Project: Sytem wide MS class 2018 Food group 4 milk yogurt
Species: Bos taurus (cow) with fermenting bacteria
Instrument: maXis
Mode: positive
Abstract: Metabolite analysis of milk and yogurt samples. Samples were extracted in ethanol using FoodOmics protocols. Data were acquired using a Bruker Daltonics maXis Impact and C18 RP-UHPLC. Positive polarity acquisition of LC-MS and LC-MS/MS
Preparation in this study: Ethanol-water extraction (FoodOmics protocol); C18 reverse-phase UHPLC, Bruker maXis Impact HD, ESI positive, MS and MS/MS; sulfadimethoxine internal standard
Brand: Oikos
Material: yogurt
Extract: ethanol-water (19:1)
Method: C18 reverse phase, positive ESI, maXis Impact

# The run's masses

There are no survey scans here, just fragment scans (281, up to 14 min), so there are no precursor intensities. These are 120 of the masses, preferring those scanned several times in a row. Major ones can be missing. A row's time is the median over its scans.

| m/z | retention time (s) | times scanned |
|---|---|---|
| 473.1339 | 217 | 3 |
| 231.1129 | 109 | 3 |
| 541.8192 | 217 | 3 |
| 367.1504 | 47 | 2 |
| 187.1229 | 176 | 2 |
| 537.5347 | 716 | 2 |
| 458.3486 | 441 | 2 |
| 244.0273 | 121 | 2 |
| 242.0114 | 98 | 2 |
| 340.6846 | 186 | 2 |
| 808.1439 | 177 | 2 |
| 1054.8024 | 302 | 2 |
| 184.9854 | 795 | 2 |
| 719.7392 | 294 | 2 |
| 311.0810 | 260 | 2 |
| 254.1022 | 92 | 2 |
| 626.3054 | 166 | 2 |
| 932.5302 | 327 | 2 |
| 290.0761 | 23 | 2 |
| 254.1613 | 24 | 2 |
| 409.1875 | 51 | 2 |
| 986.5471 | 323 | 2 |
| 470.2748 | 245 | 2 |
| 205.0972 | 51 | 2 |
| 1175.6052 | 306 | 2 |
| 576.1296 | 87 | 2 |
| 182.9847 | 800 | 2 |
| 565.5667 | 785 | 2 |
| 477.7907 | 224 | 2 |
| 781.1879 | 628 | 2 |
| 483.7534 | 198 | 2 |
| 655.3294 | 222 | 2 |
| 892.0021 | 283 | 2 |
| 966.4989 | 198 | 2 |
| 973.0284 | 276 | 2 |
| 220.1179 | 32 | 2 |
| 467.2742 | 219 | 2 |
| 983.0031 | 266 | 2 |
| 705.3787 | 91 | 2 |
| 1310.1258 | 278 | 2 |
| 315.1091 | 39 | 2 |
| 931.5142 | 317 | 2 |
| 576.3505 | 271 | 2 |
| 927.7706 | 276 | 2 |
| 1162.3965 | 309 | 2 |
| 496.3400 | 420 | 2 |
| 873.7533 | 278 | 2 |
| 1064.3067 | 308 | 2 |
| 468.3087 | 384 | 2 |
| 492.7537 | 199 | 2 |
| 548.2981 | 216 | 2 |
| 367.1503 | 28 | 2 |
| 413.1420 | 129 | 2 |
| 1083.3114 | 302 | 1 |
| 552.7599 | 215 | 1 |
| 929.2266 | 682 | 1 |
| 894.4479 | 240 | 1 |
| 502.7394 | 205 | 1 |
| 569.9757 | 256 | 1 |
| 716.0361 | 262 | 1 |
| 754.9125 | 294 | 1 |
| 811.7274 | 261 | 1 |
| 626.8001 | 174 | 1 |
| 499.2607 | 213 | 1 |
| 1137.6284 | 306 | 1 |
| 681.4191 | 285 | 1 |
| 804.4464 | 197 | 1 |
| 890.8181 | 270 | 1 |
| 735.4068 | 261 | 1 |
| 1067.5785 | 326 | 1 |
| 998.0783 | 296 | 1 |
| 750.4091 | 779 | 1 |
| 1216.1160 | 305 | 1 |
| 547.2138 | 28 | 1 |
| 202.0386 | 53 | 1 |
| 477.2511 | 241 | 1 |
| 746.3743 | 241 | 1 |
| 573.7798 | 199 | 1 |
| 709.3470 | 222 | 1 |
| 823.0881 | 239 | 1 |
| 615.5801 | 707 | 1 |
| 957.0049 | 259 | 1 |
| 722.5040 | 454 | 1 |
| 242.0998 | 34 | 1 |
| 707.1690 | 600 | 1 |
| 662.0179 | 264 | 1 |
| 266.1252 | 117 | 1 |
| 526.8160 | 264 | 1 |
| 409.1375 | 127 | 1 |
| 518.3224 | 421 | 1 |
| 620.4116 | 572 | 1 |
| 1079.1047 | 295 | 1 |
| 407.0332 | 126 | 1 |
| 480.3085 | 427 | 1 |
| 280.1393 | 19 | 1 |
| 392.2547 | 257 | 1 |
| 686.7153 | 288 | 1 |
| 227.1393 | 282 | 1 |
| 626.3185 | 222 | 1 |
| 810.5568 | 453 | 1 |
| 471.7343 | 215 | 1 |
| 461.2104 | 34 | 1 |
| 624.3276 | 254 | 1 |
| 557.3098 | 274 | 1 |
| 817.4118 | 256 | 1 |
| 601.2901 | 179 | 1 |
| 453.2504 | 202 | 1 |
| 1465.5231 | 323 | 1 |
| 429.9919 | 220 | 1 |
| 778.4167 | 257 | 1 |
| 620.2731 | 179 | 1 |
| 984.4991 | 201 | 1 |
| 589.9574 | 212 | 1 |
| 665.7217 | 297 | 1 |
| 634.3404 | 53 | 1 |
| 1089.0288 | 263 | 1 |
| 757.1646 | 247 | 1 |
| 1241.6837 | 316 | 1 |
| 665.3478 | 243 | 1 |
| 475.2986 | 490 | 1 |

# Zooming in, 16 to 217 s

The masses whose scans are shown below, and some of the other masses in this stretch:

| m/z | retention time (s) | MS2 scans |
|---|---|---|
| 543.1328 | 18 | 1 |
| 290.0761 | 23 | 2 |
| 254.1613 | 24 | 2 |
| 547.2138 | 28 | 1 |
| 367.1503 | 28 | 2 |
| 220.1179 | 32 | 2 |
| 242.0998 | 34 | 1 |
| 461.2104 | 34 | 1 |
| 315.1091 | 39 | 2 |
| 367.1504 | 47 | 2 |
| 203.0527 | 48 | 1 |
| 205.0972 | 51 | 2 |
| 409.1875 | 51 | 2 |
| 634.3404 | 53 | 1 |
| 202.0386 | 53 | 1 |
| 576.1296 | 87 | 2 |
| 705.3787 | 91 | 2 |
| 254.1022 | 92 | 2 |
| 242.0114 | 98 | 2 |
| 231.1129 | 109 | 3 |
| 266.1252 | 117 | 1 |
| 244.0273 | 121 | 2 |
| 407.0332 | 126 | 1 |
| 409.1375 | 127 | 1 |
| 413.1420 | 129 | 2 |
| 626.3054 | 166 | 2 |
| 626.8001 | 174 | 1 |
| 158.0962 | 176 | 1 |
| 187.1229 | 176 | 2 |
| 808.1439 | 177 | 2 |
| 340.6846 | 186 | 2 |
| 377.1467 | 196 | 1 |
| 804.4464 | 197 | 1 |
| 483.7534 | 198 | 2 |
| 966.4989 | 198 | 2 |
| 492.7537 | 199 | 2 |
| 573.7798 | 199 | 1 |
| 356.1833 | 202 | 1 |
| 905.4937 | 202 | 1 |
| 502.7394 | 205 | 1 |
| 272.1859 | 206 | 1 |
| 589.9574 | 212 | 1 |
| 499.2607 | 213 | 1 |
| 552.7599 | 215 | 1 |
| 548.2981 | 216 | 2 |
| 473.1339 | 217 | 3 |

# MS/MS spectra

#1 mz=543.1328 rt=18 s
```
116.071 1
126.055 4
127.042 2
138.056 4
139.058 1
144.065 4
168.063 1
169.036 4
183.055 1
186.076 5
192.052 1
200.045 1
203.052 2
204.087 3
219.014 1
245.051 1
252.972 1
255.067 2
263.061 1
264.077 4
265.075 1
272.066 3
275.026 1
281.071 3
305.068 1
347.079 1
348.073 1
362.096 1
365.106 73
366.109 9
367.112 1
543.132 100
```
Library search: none. No confident formula. Small ions: 144.065 C6H10NO3+, 126.055 C6H8NO2+.

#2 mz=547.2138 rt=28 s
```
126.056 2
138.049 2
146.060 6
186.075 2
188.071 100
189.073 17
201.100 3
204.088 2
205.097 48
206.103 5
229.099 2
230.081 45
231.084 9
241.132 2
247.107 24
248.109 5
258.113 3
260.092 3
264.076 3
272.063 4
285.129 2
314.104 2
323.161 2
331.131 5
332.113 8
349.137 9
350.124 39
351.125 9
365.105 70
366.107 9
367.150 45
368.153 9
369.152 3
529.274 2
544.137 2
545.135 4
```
Ion formula probably C23H35N2O13+. This ion alone may not settle the call.
Annotated peaks:
- 367.150 C17H23N2O7+ (loss of C6H12O6)
- 365.105 C9H21N2O13+ (loss of C14H14)
- 350.124 C17H20NO7+ (loss of C6H15NO6)
- 247.107 C13H15N2O3+
- 230.081 C13H12NO3+
- 205.097 C11H13N2O2+
- 188.071 C11H10NO2+
- 146.060 C9H8NO+

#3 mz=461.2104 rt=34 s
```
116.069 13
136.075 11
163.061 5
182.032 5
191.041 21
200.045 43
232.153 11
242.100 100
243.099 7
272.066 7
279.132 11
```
Likely pantothenic acid, CC(C)(CO)C(O)C(=O)NCCC(=O)O (C9H17NO5, [2M+Na]+). Class: Organooxygen compounds. This ion alone may not settle the call.
Annotated peaks:
- 279.132 C12H20N2NaO4+ (loss of C6H14O6)
- 242.100 C9H17NNaO5+
- 136.075 C8H10NO+

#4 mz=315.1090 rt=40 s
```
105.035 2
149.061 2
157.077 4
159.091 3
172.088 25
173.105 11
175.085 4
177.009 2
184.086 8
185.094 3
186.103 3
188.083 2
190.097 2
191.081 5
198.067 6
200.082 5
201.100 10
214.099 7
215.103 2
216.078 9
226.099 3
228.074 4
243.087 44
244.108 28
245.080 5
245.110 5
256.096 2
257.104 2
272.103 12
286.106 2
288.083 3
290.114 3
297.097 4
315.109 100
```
Tentatively Cc1cc2nc3c(=O)[nH]c(=O)nc-3n(CCC(=O)O)c2cc1C (C15H14N4O4, [M+H]+).
Ranked candidates for C15H14N4O4 [M+H]+:
- Cc1cc2nc3c(=O)[nH]c(=O)nc-3n(CCC(=O)O)c2cc1C 0.57
- Cc1cc2nc3c(=O)[nH]c(=O)nc-3n(CC(O)C=O)c2cc1C 0.19
- other 0.24
Annotated peaks:
- 315.109 C15H15N4O4+ precursor
- 272.103 C14H14N3O3+ (loss of HNCO)
- 257.104 C13H13N4O2+ (loss of C2H2O2)
- 245.080 C12H11N3O3+•
- 244.108 C13H14N3O2+ (loss of C2HNO2)
- 243.087 C12H11N4O2+ (loss of C3H4O2)
- 216.078 C13H12O3+•
- 200.082 C11H10N3O+ (loss of C4H5NO3)
- 198.067 C13H10O2+•
- 191.081 C10H11N2O2+ (loss of C5H4N2O2)
- 190.097 C10H12N3O+ (loss of C5H3NO3)
- 186.103 C11H12N3+ (loss of C4H3NO4)
- 172.088 C10H10N3+ (loss of C5H5NO4)
- 159.091 C10H11N2+ (loss of C5H4N2O4)
- 157.077 C10H9N2+ (loss of C5H6N2O4)
- 149.061 C9H9O2+ (loss of C6H6N4O2)

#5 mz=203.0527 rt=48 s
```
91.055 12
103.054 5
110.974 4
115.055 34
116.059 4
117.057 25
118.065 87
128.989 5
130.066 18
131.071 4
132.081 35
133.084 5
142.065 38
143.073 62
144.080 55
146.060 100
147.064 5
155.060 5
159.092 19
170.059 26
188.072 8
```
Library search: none. No confident formula. Small ions: 142.065 C10H8N+, 130.066 C9H8N+, 115.055 C9H7+, 103.054 C8H7+, 91.055 C7H7+. Often a marker: 130.066 (indole methylene); isomers are possible.

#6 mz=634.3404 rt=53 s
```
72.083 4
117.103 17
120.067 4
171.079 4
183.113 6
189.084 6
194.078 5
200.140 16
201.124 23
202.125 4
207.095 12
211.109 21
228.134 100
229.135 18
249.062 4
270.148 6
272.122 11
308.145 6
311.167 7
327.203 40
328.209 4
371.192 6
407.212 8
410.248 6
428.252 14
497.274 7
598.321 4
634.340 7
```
C26H48N7O11+; most likely C26H47N7O11 as [M+H]+. No structure assigned.
Ranked candidates for C26H47N7O11 [M+H]+:
- CC(C)C(N)C(=O)NC(CCC(N)=O)C(=O)NC(C(=O)NC(C(=O)NC(CO)C(=O)NC(C(=O)O)C(C)O)C(C)O)C(C)C (in silico) 0.17
- other 0.83
Annotated peaks:
- 634.340 C26H48N7O11+ precursor
- 598.321 C26H44N7O9+ (loss of 2 H2O)
- 428.252 C21H36N2O7+•
- 328.209 C13H26N7O3+
- 327.203 C15H27N4O4+
- 311.167 C9H23N6O6+
- 308.145 C11H22N3O7+
- 249.062 C10H9N4O4+
- 228.134 C10H18N3O3+
- 201.124 C9H17N2O3+
- 200.140 C9H18N3O2+
- 183.113 C9H15N2O2+
- 117.103 C5H13N2O+

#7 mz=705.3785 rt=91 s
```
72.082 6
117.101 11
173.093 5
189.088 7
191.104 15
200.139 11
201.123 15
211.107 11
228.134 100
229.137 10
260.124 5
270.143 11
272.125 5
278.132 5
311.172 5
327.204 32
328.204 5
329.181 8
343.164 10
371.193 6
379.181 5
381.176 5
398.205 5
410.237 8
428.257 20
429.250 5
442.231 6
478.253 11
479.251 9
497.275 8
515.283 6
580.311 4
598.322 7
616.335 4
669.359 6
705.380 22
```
C29H53N8O12+; most likely C29H52N8O12 as [M+H]+. No structure assigned.
Ranked candidates for C29H52N8O12 [M+H]+:
- CC(NC(=O)C(NC(=O)C(CO)NC(=O)C(NC(=O)C(NC(=O)C(CCC(N)=O)NC(=O)C(N)C(C)C)C(C)C)C(C)O)C(C)O)C(=O)O (in silico) 0.15
- other 0.85
Annotated peaks:
- 705.380 C29H53N8O12+ precursor
- 669.359 C29H49N8O10+ (loss of 2 H2O)
- 429.250 C22H37O8+
- 272.125 C12H14N7O+
- 260.124 C10H18N3O5+
- 228.134 C10H18N3O3+
- 211.107 C10H15N2O3+
- 201.123 C9H17N2O3+
- 200.139 C9H18N3O2+
- 189.088 C8H9N6+
- 173.093 C7H13N2O3+

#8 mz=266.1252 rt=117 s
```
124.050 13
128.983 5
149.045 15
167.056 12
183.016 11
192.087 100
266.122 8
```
C11H16N5O3+; most likely C11H15N5O3 as [M+H]+. No structure assigned.
Annotated peaks:
- 266.122 C11H16N5O3+ precursor
- 192.087 C8H10N5O+ (loss of C3H6O2)
- 167.056 C6H7N4O2+ (loss of C5H9NO)
- 149.045 C6H5N4O+ (loss of C5H11NO2)
- 124.050 C5H6N3O+ (loss of C6H10N2O2)

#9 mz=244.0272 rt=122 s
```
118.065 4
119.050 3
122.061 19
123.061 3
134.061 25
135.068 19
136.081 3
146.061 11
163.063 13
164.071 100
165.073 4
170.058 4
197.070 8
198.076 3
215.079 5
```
C9H10NO5S+; most likely C9H9NO5S as [M+H]+. No structure assigned. Class: Organic sulfuric acids and derivatives.
Ranked candidates for C9H9NO5S [M+H]+:
- O=C1CCc2cc(OS(=O)(=O)O)ccc2N1 (in silico) 0.20
- other 0.80
Annotated peaks:
- 164.071 C9H10NO2+ (loss of SO3)
- 163.063 C9H9NO2+•
- 146.061 C9H8NO+ (loss of H2O4S)
- 135.068 C8H9NO+•
- 134.061 C8H8NO+ (loss of CH2O4S)
- 122.061 C7H8NO+ (loss of C2H2O4S)
- 118.065 C8H8N+ (loss of CH2O5S)

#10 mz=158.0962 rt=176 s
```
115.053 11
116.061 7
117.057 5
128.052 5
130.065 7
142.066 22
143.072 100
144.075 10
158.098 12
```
The ion is C11H12N+. May be an in-source fragment.
Annotated peaks:
- 158.098 C11H12N+ precursor
- 143.072 C10H9N+•
- 142.066 C10H8N+ (loss of CH4)
- 130.065 C9H8N+ (loss of C2H4)

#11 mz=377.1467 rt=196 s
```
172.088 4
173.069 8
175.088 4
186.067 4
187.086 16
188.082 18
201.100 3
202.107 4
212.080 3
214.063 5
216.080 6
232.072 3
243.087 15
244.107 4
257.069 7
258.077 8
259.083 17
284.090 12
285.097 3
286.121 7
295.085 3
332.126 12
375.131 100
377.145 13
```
The ion is C17H21N4O6+.

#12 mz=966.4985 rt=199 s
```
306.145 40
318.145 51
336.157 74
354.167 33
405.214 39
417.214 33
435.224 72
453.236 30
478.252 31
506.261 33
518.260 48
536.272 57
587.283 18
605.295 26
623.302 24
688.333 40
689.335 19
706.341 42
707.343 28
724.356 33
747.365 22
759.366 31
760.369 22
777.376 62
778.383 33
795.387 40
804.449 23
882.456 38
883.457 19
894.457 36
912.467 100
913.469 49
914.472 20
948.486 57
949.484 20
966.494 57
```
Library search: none. No confident formula. Precursor loses H2O to 948.486, 3 H2O to 912.467.

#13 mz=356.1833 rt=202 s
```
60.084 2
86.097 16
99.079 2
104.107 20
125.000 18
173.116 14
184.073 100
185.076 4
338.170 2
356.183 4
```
The ion is C14H31NO7P+.
Annotated peaks:
- 356.183 C14H31NO7P+ precursor
- 184.073 C5H15NO4P+ (loss of C9H16O3)
- 173.116 C9H17O3+ (loss of C5H14NO4P)
- 125.000 C2H6O4P+
- 104.107 C5H14NO+
- 86.097 C5H12N+

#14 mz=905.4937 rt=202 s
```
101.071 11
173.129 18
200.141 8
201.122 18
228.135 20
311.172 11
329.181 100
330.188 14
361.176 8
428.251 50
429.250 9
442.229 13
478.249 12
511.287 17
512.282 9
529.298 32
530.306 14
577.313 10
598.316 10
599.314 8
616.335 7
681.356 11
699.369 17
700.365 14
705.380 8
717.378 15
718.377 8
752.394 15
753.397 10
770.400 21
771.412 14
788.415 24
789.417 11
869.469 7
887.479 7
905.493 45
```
C38H69N10O15+; most likely C38H68N10O15 as [M+H]+. No structure assigned.
Ranked candidates for C38H68N10O15 [M+H]+:
- CC(NC(=O)C(NC(=O)C(CO)NC(=O)C(NC(=O)C(NC(=O)C(CCC(N)=O)NC(=O)C(NC(=O)C(N)C(C)O)C(C)C)C(C)C)C(C)O)C(C)O)C(=O)NC(C(=O)O)C(C)C 0.10
- CC(C)CC(NC(=O)C(N)CO)C(=O)NC(CCC(N)=O)C(=O)NC(C(=O)NC(C(=O)NC(CO)C(=O)NC(C(=O)NC(C)C(=O)NC(C(=O)O)C(C)C)C(C)O)C(C)O)C(C)C (in silico) 0.04
- other 0.86
Annotated peaks:
- 905.493 C38H69N10O15+ precursor
- 770.400 C30H58N8O15+•
- 753.397 C30H57N8O14+ (loss of C8H12N2O)
- 718.377 C33H56N3O14+ (loss of C5H13N7O)
- 577.313 C30H45N2O9+
- 361.176 C19H25N2O5+
- 329.181 C13H29O9+
- 228.135 C10H18N3O3+
- 201.122 C9H17N2O3+
- 173.129 C8H17N2O2+
- 101.071 C4H9N2O+

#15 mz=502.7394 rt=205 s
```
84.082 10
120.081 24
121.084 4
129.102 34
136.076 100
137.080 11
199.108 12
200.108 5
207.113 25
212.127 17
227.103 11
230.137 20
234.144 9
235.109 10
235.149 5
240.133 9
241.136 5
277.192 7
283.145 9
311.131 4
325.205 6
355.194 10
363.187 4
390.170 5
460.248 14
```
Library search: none. No confident formula. Small ions: 136.076 C8H10NO+, 120.081 C8H10N+. Often a marker: 136.076 (tyrosine immonium), 120.081 (phenylalanine immonium); isomers are possible.

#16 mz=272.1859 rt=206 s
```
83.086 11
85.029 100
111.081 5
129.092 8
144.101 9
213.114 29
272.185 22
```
Lipid: CAR 7:1 (C14H25NO4, [M+H]+).
Annotated peaks:
- 272.185 C14H26NO4+ precursor
- 144.101 C7H14NO2+ (loss of C7H12O2)
- 111.081 C7H11O+ (loss of C7H15NO3)
- 85.029 C4H5O2+ (loss of C10H21NO2)
- 83.086 C6H11+ (loss of C8H15NO4)

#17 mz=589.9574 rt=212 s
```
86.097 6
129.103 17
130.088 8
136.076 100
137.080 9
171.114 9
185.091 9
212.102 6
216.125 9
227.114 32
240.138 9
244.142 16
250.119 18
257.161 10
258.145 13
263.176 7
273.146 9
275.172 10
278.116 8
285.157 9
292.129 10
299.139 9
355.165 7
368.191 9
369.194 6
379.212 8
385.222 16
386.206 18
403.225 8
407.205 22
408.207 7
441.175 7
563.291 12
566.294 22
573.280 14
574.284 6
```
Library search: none. No confident formula. Small ions: 136.076 C8H10NO+. Often a marker: 136.076 (tyrosine immonium); isomers are possible.

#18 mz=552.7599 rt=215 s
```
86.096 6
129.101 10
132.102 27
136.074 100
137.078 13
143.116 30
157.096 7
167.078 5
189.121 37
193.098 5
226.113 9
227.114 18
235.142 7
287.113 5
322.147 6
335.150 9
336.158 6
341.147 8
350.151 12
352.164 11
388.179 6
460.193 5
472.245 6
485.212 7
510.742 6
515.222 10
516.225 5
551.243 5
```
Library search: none. No confident formula. Small ions: 132.102 C6H14NO2+, 86.096 C5H12N+.

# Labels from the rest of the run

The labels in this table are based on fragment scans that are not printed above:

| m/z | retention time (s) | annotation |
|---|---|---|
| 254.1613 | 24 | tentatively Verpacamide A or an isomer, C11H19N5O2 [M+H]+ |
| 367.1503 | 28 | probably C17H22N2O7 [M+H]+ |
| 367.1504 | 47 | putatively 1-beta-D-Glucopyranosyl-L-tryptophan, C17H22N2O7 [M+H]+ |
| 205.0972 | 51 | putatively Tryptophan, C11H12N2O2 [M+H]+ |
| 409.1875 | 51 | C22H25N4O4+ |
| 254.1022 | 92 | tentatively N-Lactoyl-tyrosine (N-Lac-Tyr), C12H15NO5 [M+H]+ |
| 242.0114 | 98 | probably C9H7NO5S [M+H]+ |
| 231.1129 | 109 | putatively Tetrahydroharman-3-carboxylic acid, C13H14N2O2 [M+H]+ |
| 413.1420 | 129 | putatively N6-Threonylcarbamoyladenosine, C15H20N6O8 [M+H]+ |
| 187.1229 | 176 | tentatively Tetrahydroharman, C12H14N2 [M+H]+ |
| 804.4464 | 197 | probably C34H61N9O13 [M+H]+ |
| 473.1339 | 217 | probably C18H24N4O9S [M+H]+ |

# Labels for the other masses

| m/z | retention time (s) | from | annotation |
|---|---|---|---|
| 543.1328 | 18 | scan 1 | unassigned |
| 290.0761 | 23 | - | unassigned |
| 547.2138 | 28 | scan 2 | tentatively C23H35N2O13+ |
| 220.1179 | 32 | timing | probably [M+H]+ of the molecule that gives 461.2104 (likely pantothenic acid) |
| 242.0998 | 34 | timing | probably [M+Na]+ of the molecule that gives 461.2104 (likely pantothenic acid) |
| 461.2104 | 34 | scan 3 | likely pantothenic acid, C9H17NO5 [2M+Na]+ |
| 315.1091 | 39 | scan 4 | tentatively Cc1cc2nc3c(=O)[nH]c(=O)nc-3n(CCC(=O)O)c2cc1C, C15H14N4O4 [M+H]+ |
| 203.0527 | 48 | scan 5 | unassigned |
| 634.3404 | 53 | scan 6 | probably C26H47N7O11 [M+H]+ |
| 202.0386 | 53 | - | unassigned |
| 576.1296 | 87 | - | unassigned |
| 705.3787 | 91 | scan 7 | probably C29H52N8O12 [M+H]+ |
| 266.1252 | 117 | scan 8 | probably C11H15N5O3 [M+H]+ |
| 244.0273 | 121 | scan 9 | probably C9H9NO5S [M+H]+ |
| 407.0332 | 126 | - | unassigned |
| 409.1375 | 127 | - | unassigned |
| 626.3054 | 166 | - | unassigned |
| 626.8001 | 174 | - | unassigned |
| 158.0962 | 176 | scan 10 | C11H12N+ |
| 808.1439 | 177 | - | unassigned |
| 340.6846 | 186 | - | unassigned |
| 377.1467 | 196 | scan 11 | probably C17H21N4O6+ |
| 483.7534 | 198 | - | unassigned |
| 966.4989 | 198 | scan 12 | unassigned |
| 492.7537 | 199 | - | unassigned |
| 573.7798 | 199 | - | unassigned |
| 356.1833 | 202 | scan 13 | C14H31NO7P+ |
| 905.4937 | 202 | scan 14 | probably C38H68N10O15 [M+H]+ |
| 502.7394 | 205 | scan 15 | unassigned |
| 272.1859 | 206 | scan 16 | CAR 7:1, C14H25NO4 [M+H]+ |
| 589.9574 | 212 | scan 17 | unassigned |
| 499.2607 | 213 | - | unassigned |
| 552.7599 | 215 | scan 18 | unassigned |
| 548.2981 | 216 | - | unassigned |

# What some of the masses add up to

- At 34 s, 3 masses probably come from one molecule, likely pantothenic acid (C9H17NO5): 461.2104 [2M+Na]+, 220.1179 [M+H]+ and 242.0998 [M+Na]+.